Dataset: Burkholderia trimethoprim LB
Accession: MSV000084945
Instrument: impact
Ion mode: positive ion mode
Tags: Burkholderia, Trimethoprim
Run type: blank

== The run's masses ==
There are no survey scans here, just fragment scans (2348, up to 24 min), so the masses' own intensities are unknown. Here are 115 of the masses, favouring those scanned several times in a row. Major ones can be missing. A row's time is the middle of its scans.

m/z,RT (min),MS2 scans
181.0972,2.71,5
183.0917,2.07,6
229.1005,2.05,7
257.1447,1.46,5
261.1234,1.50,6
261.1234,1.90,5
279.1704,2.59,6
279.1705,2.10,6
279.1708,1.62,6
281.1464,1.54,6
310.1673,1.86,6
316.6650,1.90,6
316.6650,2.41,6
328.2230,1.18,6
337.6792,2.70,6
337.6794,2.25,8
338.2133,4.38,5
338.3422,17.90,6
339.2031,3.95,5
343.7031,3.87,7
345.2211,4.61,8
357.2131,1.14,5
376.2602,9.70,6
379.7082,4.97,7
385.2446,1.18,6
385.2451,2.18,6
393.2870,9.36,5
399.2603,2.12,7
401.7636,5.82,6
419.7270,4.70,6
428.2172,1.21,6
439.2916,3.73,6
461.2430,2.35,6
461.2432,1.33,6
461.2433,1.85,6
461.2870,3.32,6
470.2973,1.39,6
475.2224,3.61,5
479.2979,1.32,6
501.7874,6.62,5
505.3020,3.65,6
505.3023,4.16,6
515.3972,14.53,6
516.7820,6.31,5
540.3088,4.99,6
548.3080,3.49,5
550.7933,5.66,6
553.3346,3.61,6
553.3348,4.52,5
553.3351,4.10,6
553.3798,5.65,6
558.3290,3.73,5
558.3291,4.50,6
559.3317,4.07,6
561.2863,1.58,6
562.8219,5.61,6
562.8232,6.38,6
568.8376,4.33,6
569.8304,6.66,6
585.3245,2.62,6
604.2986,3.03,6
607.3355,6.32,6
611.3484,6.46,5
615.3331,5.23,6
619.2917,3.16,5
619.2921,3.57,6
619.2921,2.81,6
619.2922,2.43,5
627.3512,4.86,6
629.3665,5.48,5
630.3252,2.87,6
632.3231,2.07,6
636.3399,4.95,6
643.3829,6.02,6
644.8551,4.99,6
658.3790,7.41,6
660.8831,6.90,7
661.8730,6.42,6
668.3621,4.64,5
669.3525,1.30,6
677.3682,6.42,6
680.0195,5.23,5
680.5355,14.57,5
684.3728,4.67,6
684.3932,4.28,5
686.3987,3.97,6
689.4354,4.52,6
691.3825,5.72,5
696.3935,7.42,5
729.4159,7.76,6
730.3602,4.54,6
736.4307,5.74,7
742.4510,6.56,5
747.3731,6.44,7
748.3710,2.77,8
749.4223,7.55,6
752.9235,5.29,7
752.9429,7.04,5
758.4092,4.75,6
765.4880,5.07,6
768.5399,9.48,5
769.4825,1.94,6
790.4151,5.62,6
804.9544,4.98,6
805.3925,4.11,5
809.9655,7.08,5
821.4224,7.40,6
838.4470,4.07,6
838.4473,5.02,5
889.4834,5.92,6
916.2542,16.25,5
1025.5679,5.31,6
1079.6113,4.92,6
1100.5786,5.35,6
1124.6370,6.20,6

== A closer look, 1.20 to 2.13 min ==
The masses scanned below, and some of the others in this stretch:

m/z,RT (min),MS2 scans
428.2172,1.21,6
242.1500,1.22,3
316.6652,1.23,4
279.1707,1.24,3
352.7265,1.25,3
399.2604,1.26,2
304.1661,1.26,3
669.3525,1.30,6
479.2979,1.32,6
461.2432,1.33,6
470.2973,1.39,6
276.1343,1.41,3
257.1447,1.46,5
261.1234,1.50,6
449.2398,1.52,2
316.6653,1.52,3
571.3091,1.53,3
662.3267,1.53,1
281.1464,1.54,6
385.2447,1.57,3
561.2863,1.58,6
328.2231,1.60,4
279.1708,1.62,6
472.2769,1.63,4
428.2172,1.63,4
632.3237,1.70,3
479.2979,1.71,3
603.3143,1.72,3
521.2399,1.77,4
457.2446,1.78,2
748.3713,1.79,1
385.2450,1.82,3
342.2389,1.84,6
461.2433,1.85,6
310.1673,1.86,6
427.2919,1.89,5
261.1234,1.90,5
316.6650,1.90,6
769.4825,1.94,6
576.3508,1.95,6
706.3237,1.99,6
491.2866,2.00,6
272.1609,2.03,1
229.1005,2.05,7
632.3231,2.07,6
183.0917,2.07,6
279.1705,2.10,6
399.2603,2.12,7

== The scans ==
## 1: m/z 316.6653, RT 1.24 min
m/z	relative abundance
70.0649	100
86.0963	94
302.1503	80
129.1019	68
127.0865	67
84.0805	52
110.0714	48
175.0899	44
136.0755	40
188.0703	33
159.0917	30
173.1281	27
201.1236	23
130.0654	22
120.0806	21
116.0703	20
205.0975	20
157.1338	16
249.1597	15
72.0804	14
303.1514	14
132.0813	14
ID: Fragments with one fitting formula: 116.0703 C5H10NO2+, 110.0714 C5H8N3+, 86.0963 C5H12N+, 84.0805 C5H10N+, 72.0804 C4H10N+, 70.0649 C4H8N+. Commonly read as 110.0714 (histidine immonium), 86.0963 (leucine or isoleucine immonium), 84.0805 (lysine or pipecolate immonium), though other structures fit. Formula: undetermined. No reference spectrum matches.

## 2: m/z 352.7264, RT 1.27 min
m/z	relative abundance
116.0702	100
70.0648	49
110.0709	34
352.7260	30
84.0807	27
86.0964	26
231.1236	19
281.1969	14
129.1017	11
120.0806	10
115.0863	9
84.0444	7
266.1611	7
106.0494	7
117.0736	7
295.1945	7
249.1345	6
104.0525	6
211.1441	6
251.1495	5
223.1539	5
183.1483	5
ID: Fragments with one fitting formula: 116.0702 C5H10NO2+, 115.0863 C5H11N2O+, 110.0709 C5H8N3+, 106.0494 C3H8NO3+, 86.0964 C5H12N+, 84.0807 C5H10N+, 84.0444 C4H6NO+, 70.0648 C4H8N+. Commonly read as 110.0709 (histidine immonium), 86.0964 (leucine or isoleucine immonium), 84.0807 (lysine or pipecolate immonium), though other structures fit. Formula: undetermined. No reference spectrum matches.

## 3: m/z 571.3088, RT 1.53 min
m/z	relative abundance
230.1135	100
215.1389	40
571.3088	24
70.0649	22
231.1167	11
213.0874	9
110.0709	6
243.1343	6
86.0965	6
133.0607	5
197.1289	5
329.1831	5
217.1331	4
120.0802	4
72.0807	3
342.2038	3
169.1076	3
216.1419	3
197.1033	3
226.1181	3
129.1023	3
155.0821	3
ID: Tentatively CCC(C)C(NC(=O)C(N)CCC(=O)O)C(=O)NC(C(=O)N1CCCC1C(=O)NC(CC(N)=O)C(=O)O)C(C)C or a related isomer (C25H42N6O9, [M+H]+).
Candidates for C25H42N6O9 [M+H]+, with the chance of each:
- CCC(C)C(NC(=O)C(N)CCC(=O)O)C(=O)NC(C(=O)N1CCCC1C(=O)NC(CC(N)=O)C(=O)O)C(C)C, p=0.39
- CCC(C)C(NC(=O)CCC(N)C(=O)O)C(=O)NC(C(=O)N1CCCC1C(=O)NC(CC(N)=O)C(=O)O)C(C)C (in silico), p=0.03
- not listed, p=0.58
Peak assignments:
- m/z 571.3088 precursor
- m/z 230.1135 C9H16N3O4+
- m/z 217.1331 C13H17N2O+
- m/z 215.1389 C10H19N2O3+
- m/z 197.1289 C10H17N2O2+
- m/z 133.0607 C4H9N2O3+
- m/z 110.0709 C5H8N3+
- m/z 86.0965 C5H12N+
- m/z 70.0649 C4H8N+

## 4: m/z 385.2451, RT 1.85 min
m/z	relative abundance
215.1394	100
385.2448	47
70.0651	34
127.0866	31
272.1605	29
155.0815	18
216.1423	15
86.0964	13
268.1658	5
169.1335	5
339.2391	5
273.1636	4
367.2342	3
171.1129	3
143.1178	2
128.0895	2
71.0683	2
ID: Likely formula C18H32N4O5 ([M+H]+, ion C18H33N4O5+). Class: Polypeptides.
Candidates for C18H32N4O5 [M+H]+, with the chance of each:
- CCC(C)C(N)C(=O)NCC(=O)N1CCCC1C(=O)NC(C(=O)O)C(C)C (in silico), p=0.11
- CC(C)CC(N)C(=O)NCC(=O)N1CCCC1C(=O)NC(C(=O)O)C(C)C (in silico), p=0.11
- not listed, p=0.78
Peak assignments:
- m/z 385.2448 precursor
- m/z 339.2391 C17H31N4O3+ (CH2O2 lost)
- m/z 272.1605 C12H22N3O4+
- m/z 268.1658 C13H22N3O3+
- m/z 215.1394 C10H19N2O3+
- m/z 169.1335 C9H17N2O+
- m/z 155.0815 C7H11N2O2+
- m/z 127.0866 C6H11N2O+
- m/z 86.0964 C5H12N+
- m/z 70.0651 C4H8N+

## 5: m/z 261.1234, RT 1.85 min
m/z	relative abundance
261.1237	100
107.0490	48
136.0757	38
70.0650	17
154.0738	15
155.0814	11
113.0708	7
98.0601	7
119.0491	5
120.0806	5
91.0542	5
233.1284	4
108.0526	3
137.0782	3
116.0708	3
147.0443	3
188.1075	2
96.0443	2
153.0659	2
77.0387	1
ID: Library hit: cyclo(tyrosyl-prolyl); C14H16N2O3; [M+H]+; c1cc(O)ccc1CC1N=C(O)C2CCCN2C1=O.
Peak assignments:
- m/z 261.1237 precursor
- m/z 233.1284 C13H17N2O2+ (CO lost)
- m/z 188.1075 C12H14NO+ (C2H3NO2 lost)
- m/z 155.0814 C7H11N2O2+
- m/z 154.0738 C7H10N2O2+•
- m/z 153.0659 C7H9N2O2+
- m/z 147.0443 C9H7O2+
- m/z 136.0757 C8H10NO+ tyrosine immonium
- m/z 119.0491 C8H7O+
- m/z 113.0708 C5H9N2O+
- m/z 107.0490 C7H7O+ hydroxybenzyl
- m/z 98.0601 C5H8NO+
- m/z 91.0542 C7H7+ benzyl/tropylium
- m/z 70.0650 C4H8N+ pyrrolinium (proline/pyrrolidine immonium)

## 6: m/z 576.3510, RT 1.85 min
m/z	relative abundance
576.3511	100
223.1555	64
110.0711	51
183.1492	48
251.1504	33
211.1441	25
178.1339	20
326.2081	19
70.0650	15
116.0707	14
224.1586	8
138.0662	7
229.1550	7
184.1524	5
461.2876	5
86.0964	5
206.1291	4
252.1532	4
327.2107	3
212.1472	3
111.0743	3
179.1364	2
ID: Likely formula C28H45N7O6 ([M+H]+, ion C28H46N7O6+). Class: Polypeptides.
Peak assignments:
- m/z 576.3511 precursor
- m/z 251.1504 C12H19N4O2+
- m/z 229.1550 C11H21N2O3+
- m/z 223.1555 C11H19N4O+
- m/z 211.1441 C11H19N2O2+
- m/z 206.1291 C11H16N3O+
- m/z 178.1339 C10H16N3+
- m/z 138.0662 C6H8N3O+
- m/z 116.0707 C5H10NO2+
- m/z 110.0711 C5H8N3+
- m/z 86.0964 C5H12N+
- m/z 70.0650 C4H8N+

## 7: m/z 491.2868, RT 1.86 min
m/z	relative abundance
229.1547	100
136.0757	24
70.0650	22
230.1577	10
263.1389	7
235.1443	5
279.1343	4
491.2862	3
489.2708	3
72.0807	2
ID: Likely formula C25H38N4O6 ([M+H]+, ion C25H39N4O6+).
Candidates for C25H38N4O6 [M+H]+, with the chance of each:
- tyrosyl-l-valyl-l-prolyl-l-leucine, CC(C)CC(NC(=O)C1CCCN1C(=O)C(NC(=O)C(N)Cc1ccc(O)cc1)C(C)C)C(=O)O, p=0.14
- CCC(C)C(NC(=O)C1CCCN1C(=O)C(NC(=O)C(N)Cc1ccc(O)cc1)C(C)C)C(=O)O (in silico), p=0.04
- not listed, p=0.82
Peak assignments:
- m/z 491.2862 precursor
- m/z 263.1389 C14H19N2O3+
- m/z 235.1443 C13H19N2O2+
- m/z 229.1547 C11H21N2O3+
- m/z 136.0757 C8H10NO+
- m/z 70.0650 C4H8N+

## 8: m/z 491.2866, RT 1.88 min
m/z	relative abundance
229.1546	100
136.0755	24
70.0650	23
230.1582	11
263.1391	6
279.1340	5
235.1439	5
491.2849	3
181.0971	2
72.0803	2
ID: Likely formula C25H38N4O6 ([M+H]+, ion C25H39N4O6+).
Candidates for C25H38N4O6 [M+H]+, with the chance of each:
- tyrosyl-l-valyl-l-prolyl-l-leucine, CC(C)CC(NC(=O)C1CCCN1C(=O)C(NC(=O)C(N)Cc1ccc(O)cc1)C(C)C)C(=O)O, p=0.14
- CCC(C)C(NC(=O)C1CCCN1C(=O)C(NC(=O)C(N)Cc1ccc(O)cc1)C(C)C)C(=O)O (in silico), p=0.04
- not listed, p=0.82
Peak assignments:
- m/z 491.2849 precursor
- m/z 279.1340 C14H19N2O4+
- m/z 263.1391 C14H19N2O3+
- m/z 235.1439 C13H19N2O2+
- m/z 229.1546 C11H21N2O3+
- m/z 136.0755 C8H10NO+
- m/z 70.0650 C4H8N+

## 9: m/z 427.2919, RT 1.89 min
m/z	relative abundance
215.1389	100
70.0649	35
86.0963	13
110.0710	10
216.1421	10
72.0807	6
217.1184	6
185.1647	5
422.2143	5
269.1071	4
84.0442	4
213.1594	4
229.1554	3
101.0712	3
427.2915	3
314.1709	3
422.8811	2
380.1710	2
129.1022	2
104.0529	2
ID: Likely formula C21H38N4O5 ([M+H]+, ion C21H39N4O5+). Class: Polypeptides.
Candidates for C21H38N4O5 [M+H]+, with the chance of each:
- CC(C)CC(NC(=O)C(N)C(C)C)C(=O)N1CCCC1C(=O)NC(C(=O)O)C(C)C, p=0.07
- CCC(C)C(NC(=O)C(N)C(C)C)C(=O)N1CCCC1C(=O)NC(C(=O)O)C(C)C (in silico), p=0.04
- not listed, p=0.89
Peak assignments:
- m/z 427.2915 precursor
- m/z 217.1184 C9H17N2O4+
- m/z 215.1389 C10H19N2O3+
- m/z 185.1647 C10H21N2O+
- m/z 110.0710 C5H8N3+
- m/z 86.0963 C5H12N+
- m/z 72.0807 C4H10N+
- m/z 70.0649 C4H8N+

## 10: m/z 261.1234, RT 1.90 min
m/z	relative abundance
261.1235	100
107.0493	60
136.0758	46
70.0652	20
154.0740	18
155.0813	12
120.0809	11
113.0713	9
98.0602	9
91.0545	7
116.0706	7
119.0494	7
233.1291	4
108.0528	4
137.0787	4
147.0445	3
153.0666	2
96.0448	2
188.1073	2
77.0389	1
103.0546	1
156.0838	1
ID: [M+H]+ of cyclo(tyrosyl-prolyl) (C14H16N2O3); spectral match. O=C1C(Cc2ccc(O)cc2)N=C(O)C2CCCN12. (Carboxylic acids and derivatives).
Peak assignments:
- m/z 261.1235 precursor
- m/z 233.1291 C13H17N2O2+ (CO lost)
- m/z 188.1073 C12H14NO+ (C2H3NO2 lost)
- m/z 155.0813 C7H11N2O2+
- m/z 154.0740 C7H10N2O2+•
- m/z 153.0666 C7H9N2O2+
- m/z 147.0445 C9H7O2+
- m/z 136.0758 C8H10NO+ tyrosine immonium
- m/z 119.0494 C8H7O+
- m/z 113.0713 C5H9N2O+
- m/z 107.0493 C7H7O+ hydroxybenzyl
- m/z 98.0602 C5H8NO+
- m/z 91.0545 C7H7+ benzyl/tropylium
- m/z 70.0652 C4H8N+ pyrrolinium (proline/pyrrolidine immonium)

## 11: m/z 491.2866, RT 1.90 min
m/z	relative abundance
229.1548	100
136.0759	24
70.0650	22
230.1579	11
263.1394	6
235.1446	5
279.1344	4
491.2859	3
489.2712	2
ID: Likely formula C25H38N4O6 ([M+H]+, ion C25H39N4O6+).
Candidates for C25H38N4O6 [M+H]+, with the chance of each:
- tyrosyl-l-valyl-l-prolyl-l-leucine, CC(C)CC(NC(=O)C1CCCN1C(=O)C(NC(=O)C(N)Cc1ccc(O)cc1)C(C)C)C(=O)O, p=0.14
- CCC(C)C(NC(=O)C1CCCN1C(=O)C(NC(=O)C(N)Cc1ccc(O)cc1)C(C)C)C(=O)O (in silico), p=0.04
- not listed, p=0.82
Peak assignments:
- m/z 491.2859 precursor
- m/z 263.1394 C14H19N2O3+
- m/z 235.1446 C13H19N2O2+
- m/z 229.1548 C11H21N2O3+
- m/z 136.0759 C8H10NO+
- m/z 70.0650 C4H8N+

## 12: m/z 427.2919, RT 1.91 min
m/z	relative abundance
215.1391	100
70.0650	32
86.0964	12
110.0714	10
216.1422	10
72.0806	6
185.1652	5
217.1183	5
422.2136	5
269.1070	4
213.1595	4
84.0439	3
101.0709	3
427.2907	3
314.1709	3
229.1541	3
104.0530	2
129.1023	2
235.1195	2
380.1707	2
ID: Likely formula C21H38N4O5 ([M+H]+, ion C21H39N4O5+).
Candidates for C21H38N4O5 [M+H]+, with the chance of each:
- CC(C)CC(NC(=O)C(N)C(C)C)C(=O)N1CCCC1C(=O)NC(C(=O)O)C(C)C, p=0.07
- CCC(C)C(NC(=O)C(N)C(C)C)C(=O)N1CCCC1C(=O)NC(C(=O)O)C(C)C (in silico), p=0.04
- not listed, p=0.89
Peak assignments:
- m/z 427.2907 precursor
- m/z 217.1183 C9H17N2O4+
- m/z 215.1391 C10H19N2O3+
- m/z 185.1652 C10H21N2O+
- m/z 110.0714 C5H8N3+
- m/z 86.0964 C5H12N+
- m/z 72.0806 C4H10N+
- m/z 70.0650 C4H8N+

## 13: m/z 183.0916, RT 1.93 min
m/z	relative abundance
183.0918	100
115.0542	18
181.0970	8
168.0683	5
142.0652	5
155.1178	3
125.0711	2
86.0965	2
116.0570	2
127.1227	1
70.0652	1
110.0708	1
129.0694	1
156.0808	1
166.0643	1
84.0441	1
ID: [M+H]+ of C12H10N2: Harman, Cc1nccc2c1[nH]c1ccccc12. Class: Harmala alkaloids.
Candidates for C12H10N2 [M+H]+, with the chance of each:
- Harman, Cc1nccc2c1[nH]c1ccccc12, p=0.93
- not listed, p=0.07
Peak assignments:
- m/z 183.0918 precursor
- m/z 168.0683 C11H8N2+•
- m/z 142.0652 C10H8N+ (C2H3N lost)
- m/z 129.0694 C10H9+ (C2H2N2 lost)
- m/z 115.0542 C9H7+ (C3H4N2 lost)

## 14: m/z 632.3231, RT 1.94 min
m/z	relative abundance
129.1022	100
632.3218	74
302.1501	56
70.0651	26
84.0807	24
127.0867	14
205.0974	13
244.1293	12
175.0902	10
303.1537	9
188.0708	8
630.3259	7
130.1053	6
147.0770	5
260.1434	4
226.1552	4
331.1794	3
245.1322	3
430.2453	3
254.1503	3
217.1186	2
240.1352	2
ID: Likely formula C30H45N7O6S ([M+H]+, ion C30H46N7O6S+). Class: Polypeptides.
Candidates for C30H45N7O6S [M+H]+, with the chance of each:
- CSCCC(NC(=O)C(C)N)C(=O)NC(CCCCN)C(=O)N1CCCC1C(=O)NC(Cc1c[nH]c2ccccc12)C(=O)O, p=0.54
- not listed, p=0.46
Peak assignments:
- m/z 632.3218 precursor
- m/z 244.1293 C10H18N3O4+
- m/z 205.0974 C11H13N2O2+
- m/z 175.0902 C7H15N2OS+
- m/z 147.0770 C5H11N2O3+
- m/z 129.1022 C6H13N2O+
- m/z 127.0867 C6H11N2O+
- m/z 84.0807 C5H10N+
- m/z 70.0651 C4H8N+

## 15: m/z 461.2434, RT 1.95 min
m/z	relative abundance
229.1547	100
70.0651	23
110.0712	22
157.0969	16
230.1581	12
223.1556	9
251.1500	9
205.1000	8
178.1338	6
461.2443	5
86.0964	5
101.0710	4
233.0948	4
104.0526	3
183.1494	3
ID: The ion is C20H37N4O6S+. Class: Carboxylic acids and derivatives.
Peak assignments:
- m/z 461.2443 precursor
- m/z 251.1500 C12H19N4O2+
- m/z 229.1547 C11H21N2O3+
- m/z 223.1556 C11H19N4O+
- m/z 205.1000 C8H17N2O2S+
- m/z 178.1338 C10H16N3+
- m/z 157.0969 C7H13N2O2+
- m/z 110.0712 C5H8N3+
- m/z 101.0710 C4H9N2O+
- m/z 86.0964 C5H12N+
- m/z 70.0651 C4H8N+

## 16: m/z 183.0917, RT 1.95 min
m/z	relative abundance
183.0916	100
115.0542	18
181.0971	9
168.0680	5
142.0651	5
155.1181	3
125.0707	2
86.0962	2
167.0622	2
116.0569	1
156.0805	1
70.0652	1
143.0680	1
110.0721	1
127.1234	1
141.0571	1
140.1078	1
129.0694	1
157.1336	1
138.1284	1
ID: [M+H]+ of C12H10N2: Harman, Cc1nccc2c1[nH]c1ccccc12. Class: Harmala alkaloids.
Candidates for C12H10N2 [M+H]+, with the chance of each:
- Harman, Cc1nccc2c1[nH]c1ccccc12, p=0.93
- not listed, p=0.07
Peak assignments:
- m/z 183.0916 precursor
- m/z 168.0680 C11H8N2+•
- m/z 156.0805 C11H10N+ (HCN lost)
- m/z 142.0651 C10H8N+ (C2H3N lost)
- m/z 115.0542 C9H7+ (C3H4N2 lost)

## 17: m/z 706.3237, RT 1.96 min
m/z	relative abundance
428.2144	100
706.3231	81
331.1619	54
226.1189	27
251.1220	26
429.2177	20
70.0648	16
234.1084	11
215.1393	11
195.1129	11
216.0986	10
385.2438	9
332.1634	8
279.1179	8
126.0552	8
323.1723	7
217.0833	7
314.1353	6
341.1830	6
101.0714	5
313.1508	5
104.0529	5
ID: Likely formula C32H47N7O9S ([M+H]+, ion C32H48N7O9S+). Class: Polypeptides.
Candidates for C32H47N7O9S [M+H]+, with the chance of each:
- CSCCC(N)C(=O)NC(Cc1ccccc1)C(=O)N1CCCC1C(=O)N1CCCC1C(=O)NC(CCC(N)=O)C(=O)NC(CO)C(=O)O (in silico), p=0.19
- not listed, p=0.81
Peak assignments:
- m/z 706.3231 precursor
- m/z 428.2144 C18H30N5O7+
- m/z 331.1619 C13H23N4O6+
- m/z 313.1508 C13H21N4O5+
- m/z 279.1179 C10H19N2O7+
- m/z 251.1220 C13H19N2OS+
- m/z 234.1084 C8H16N3O5+
- m/z 226.1189 C10H16N3O3+
- m/z 217.0833 C9H9N6O+
- m/z 215.1393 C10H19N2O3+
- m/z 195.1129 C10H15N2O2+
- m/z 126.0552 C6H8NO2+
- m/z 104.0529 C4H10NS+
- m/z 101.0714 C4H9N2O+
- m/z 70.0648 C4H8N+

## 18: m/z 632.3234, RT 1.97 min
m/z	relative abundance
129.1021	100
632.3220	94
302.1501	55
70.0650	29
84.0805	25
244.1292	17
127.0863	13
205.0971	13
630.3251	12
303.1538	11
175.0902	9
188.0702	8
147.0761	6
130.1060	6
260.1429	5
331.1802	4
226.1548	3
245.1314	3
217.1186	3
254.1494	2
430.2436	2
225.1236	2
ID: Likely formula C30H45N7O6S ([M+H]+, ion C30H46N7O6S+). Class: Polypeptides.
Candidates for C30H45N7O6S [M+H]+, with the chance of each:
- CSCCC(NC(=O)C(C)N)C(=O)NC(CCCCN)C(=O)N1CCCC1C(=O)NC(Cc1c[nH]c2ccccc12)C(=O)O, p=0.53
- not listed, p=0.47
Peak assignments:
- m/z 632.3220 precursor
- m/z 244.1292 C10H18N3O4+
- m/z 205.0971 C11H13N2O2+
- m/z 175.0902 C7H15N2OS+
- m/z 147.0761 C5H11N2O3+
- m/z 129.1021 C6H13N2O+
- m/z 127.0863 C6H11N2O+
- m/z 84.0805 C5H10N+
- m/z 70.0650 C4H8N+

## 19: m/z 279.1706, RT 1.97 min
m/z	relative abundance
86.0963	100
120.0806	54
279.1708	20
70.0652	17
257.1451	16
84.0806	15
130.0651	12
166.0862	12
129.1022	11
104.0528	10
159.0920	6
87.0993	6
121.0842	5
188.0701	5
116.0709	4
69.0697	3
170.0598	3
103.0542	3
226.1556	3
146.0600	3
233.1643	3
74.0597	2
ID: Level 3: C15H22N2O3 | [M+H]+ | H-Leu-Phe-OH or isomer | CC(C)CC(N)C(=O)NC(Cc1ccccc1)C(=O)O. Belongs to Carboxylic acids and derivatives.
Peak assignments:
- m/z 279.1708 precursor
- m/z 166.0862 C9H12NO2+
- m/z 159.0920 C10H11N2+
- m/z 129.1022 C6H13N2O+
- m/z 116.0709 C5H10NO2+
- m/z 86.0963 C5H12N+
- m/z 84.0806 C5H10N+
- m/z 70.0652 C4H8N+
- m/z 69.0697 C5H9+

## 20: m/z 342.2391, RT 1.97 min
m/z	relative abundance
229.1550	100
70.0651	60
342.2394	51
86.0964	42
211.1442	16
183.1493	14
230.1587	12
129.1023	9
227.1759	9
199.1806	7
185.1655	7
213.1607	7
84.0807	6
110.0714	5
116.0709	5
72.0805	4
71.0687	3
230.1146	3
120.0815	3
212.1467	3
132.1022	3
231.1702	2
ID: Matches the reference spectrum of diprotin A. Formula C17H31N3O4, ion [M+H]+, structure CCC(C)C(N)C(=O)N1CCCC1C(=O)NC(C(=O)O)C(C)CC. Stereochemistry is not determined. (Carboxylic acids and derivatives).
Peak assignments:
- m/z 342.2394 precursor
- m/z 229.1550 C11H21N2O3+
- m/z 211.1442 C11H19N2O2+
- m/z 132.1022 C6H14NO2+
- m/z 129.1023 C6H13N2O+
- m/z 116.0709 C5H10NO2+
- m/z 86.0964 C5H12N+
- m/z 84.0807 C5H10N+
- m/z 72.0805 C4H10N+
- m/z 70.0651 C4H8N+

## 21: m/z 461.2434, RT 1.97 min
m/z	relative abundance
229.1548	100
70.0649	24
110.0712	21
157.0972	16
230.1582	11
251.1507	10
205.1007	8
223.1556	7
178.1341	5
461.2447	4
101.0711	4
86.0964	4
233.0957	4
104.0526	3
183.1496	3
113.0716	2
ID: The ion is C20H37N4O6S+. Class: Carboxylic acids and derivatives.
Peak assignments:
- m/z 461.2447 precursor
- m/z 251.1507 C12H19N4O2+
- m/z 229.1548 C11H21N2O3+
- m/z 223.1556 C11H19N4O+
- m/z 178.1341 C10H16N3+
- m/z 157.0972 C7H13N2O2+
- m/z 110.0712 C5H8N3+
- m/z 101.0711 C4H9N2O+
- m/z 86.0964 C5H12N+
- m/z 70.0649 C4H8N+

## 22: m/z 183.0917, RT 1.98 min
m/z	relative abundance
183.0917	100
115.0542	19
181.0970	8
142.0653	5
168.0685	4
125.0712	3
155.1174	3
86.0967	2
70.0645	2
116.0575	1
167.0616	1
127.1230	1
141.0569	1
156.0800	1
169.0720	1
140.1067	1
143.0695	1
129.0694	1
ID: [M+H]+ of C12H10N2: Harman, Cc1nccc2c1[nH]c1ccccc12.
Candidates for C12H10N2 [M+H]+, with the chance of each:
- Harman, Cc1nccc2c1[nH]c1ccccc12, p=0.93
- not listed, p=0.07
Peak assignments:
- m/z 183.0917 precursor
- m/z 168.0685 C11H8N2+•
- m/z 156.0800 C11H10N+ (HCN lost)
- m/z 142.0653 C10H8N+ (C2H3N lost)
- m/z 115.0542 C9H7+ (C3H4N2 lost)

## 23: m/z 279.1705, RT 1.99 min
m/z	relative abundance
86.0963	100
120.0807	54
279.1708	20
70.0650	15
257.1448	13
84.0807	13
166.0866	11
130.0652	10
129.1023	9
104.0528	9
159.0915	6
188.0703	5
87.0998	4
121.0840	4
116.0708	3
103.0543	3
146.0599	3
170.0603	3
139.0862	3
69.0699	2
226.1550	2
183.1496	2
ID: Likely formula C15H22N2O3 ([M+H]+, ion C15H23N2O3+). Class: Carboxylic acids and derivatives.
Peak assignments:
- m/z 279.1708 precursor
- m/z 166.0866 C9H12NO2+
- m/z 159.0915 C10H11N2+
- m/z 130.0652 C9H8N+
- m/z 129.1023 C6H13N2O+
- m/z 86.0963 C5H12N+
- m/z 84.0807 C5H10N+
- m/z 70.0650 C4H8N+

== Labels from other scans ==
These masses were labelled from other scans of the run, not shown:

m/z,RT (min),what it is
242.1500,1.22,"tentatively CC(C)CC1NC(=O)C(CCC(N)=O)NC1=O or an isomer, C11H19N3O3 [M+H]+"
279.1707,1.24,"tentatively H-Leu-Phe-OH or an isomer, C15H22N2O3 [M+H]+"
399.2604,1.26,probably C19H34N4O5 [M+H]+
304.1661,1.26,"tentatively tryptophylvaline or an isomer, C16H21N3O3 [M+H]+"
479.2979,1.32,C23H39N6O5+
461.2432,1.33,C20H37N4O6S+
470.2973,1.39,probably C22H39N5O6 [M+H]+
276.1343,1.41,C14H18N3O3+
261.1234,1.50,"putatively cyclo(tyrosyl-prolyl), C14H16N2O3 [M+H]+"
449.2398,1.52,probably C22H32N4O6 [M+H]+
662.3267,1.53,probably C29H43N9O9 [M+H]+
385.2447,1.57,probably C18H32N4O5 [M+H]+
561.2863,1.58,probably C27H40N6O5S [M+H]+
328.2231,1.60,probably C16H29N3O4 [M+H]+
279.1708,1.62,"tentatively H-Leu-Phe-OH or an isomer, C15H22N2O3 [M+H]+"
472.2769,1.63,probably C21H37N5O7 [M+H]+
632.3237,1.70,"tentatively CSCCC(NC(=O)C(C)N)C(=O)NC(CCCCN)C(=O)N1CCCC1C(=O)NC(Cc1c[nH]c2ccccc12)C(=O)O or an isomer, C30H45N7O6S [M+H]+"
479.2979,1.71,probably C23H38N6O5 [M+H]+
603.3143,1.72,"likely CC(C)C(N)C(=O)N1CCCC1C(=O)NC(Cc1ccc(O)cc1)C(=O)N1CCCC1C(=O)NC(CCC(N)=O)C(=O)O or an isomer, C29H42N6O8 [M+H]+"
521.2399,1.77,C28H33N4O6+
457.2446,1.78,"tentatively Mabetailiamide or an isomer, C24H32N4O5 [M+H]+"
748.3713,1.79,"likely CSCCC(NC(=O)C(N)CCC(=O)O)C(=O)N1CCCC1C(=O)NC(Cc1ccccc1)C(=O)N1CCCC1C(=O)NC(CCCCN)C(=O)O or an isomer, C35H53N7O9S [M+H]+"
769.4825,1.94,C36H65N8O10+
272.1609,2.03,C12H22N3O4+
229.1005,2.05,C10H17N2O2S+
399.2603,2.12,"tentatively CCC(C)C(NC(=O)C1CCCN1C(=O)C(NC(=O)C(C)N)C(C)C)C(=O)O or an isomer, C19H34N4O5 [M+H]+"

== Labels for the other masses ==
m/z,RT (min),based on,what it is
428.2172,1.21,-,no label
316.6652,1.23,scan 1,no label
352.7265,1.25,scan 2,no label
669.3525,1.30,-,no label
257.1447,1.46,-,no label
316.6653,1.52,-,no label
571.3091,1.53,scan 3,"tentatively CCC(C)C(NC(=O)C(N)CCC(=O)O)C(=O)NC(C(=O)N1CCCC1C(=O)NC(CC(N)=O)C(=O)O)C(C)C or an isomer, C25H42N6O9 [M+H]+"
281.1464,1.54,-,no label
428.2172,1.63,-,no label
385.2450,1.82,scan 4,probably C18H32N4O5 [M+H]+
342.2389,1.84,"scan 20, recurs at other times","putatively diprotin A or an isomer, C17H31N3O4 [M+H]+ (perhaps background, or a peak's tail)"
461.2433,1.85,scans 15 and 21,C20H37N4O6S+
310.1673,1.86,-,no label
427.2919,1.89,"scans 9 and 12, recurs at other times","probably C21H38N4O5 [M+H]+ (perhaps background, or a peak's tail)"
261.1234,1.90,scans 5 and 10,"putatively cyclo(tyrosyl-prolyl), C14H16N2O3 [M+H]+"
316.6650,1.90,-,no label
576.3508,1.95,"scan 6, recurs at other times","probably C28H45N7O6 [M+H]+ (perhaps background, or a peak's tail)"
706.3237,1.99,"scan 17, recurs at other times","probably C32H47N7O9S [M+H]+ (perhaps background, or a peak's tail)"
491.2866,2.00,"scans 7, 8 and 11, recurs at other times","probably C25H38N4O6 [M+H]+ (perhaps background, or a peak's tail)"
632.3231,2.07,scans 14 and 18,probably C30H45N7O6S [M+H]+
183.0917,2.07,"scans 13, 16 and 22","Harman, C12H10N2 [M+H]+"
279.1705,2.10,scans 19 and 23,"tentatively H-Leu-Phe-OH or an isomer, C15H22N2O3 [M+H]+"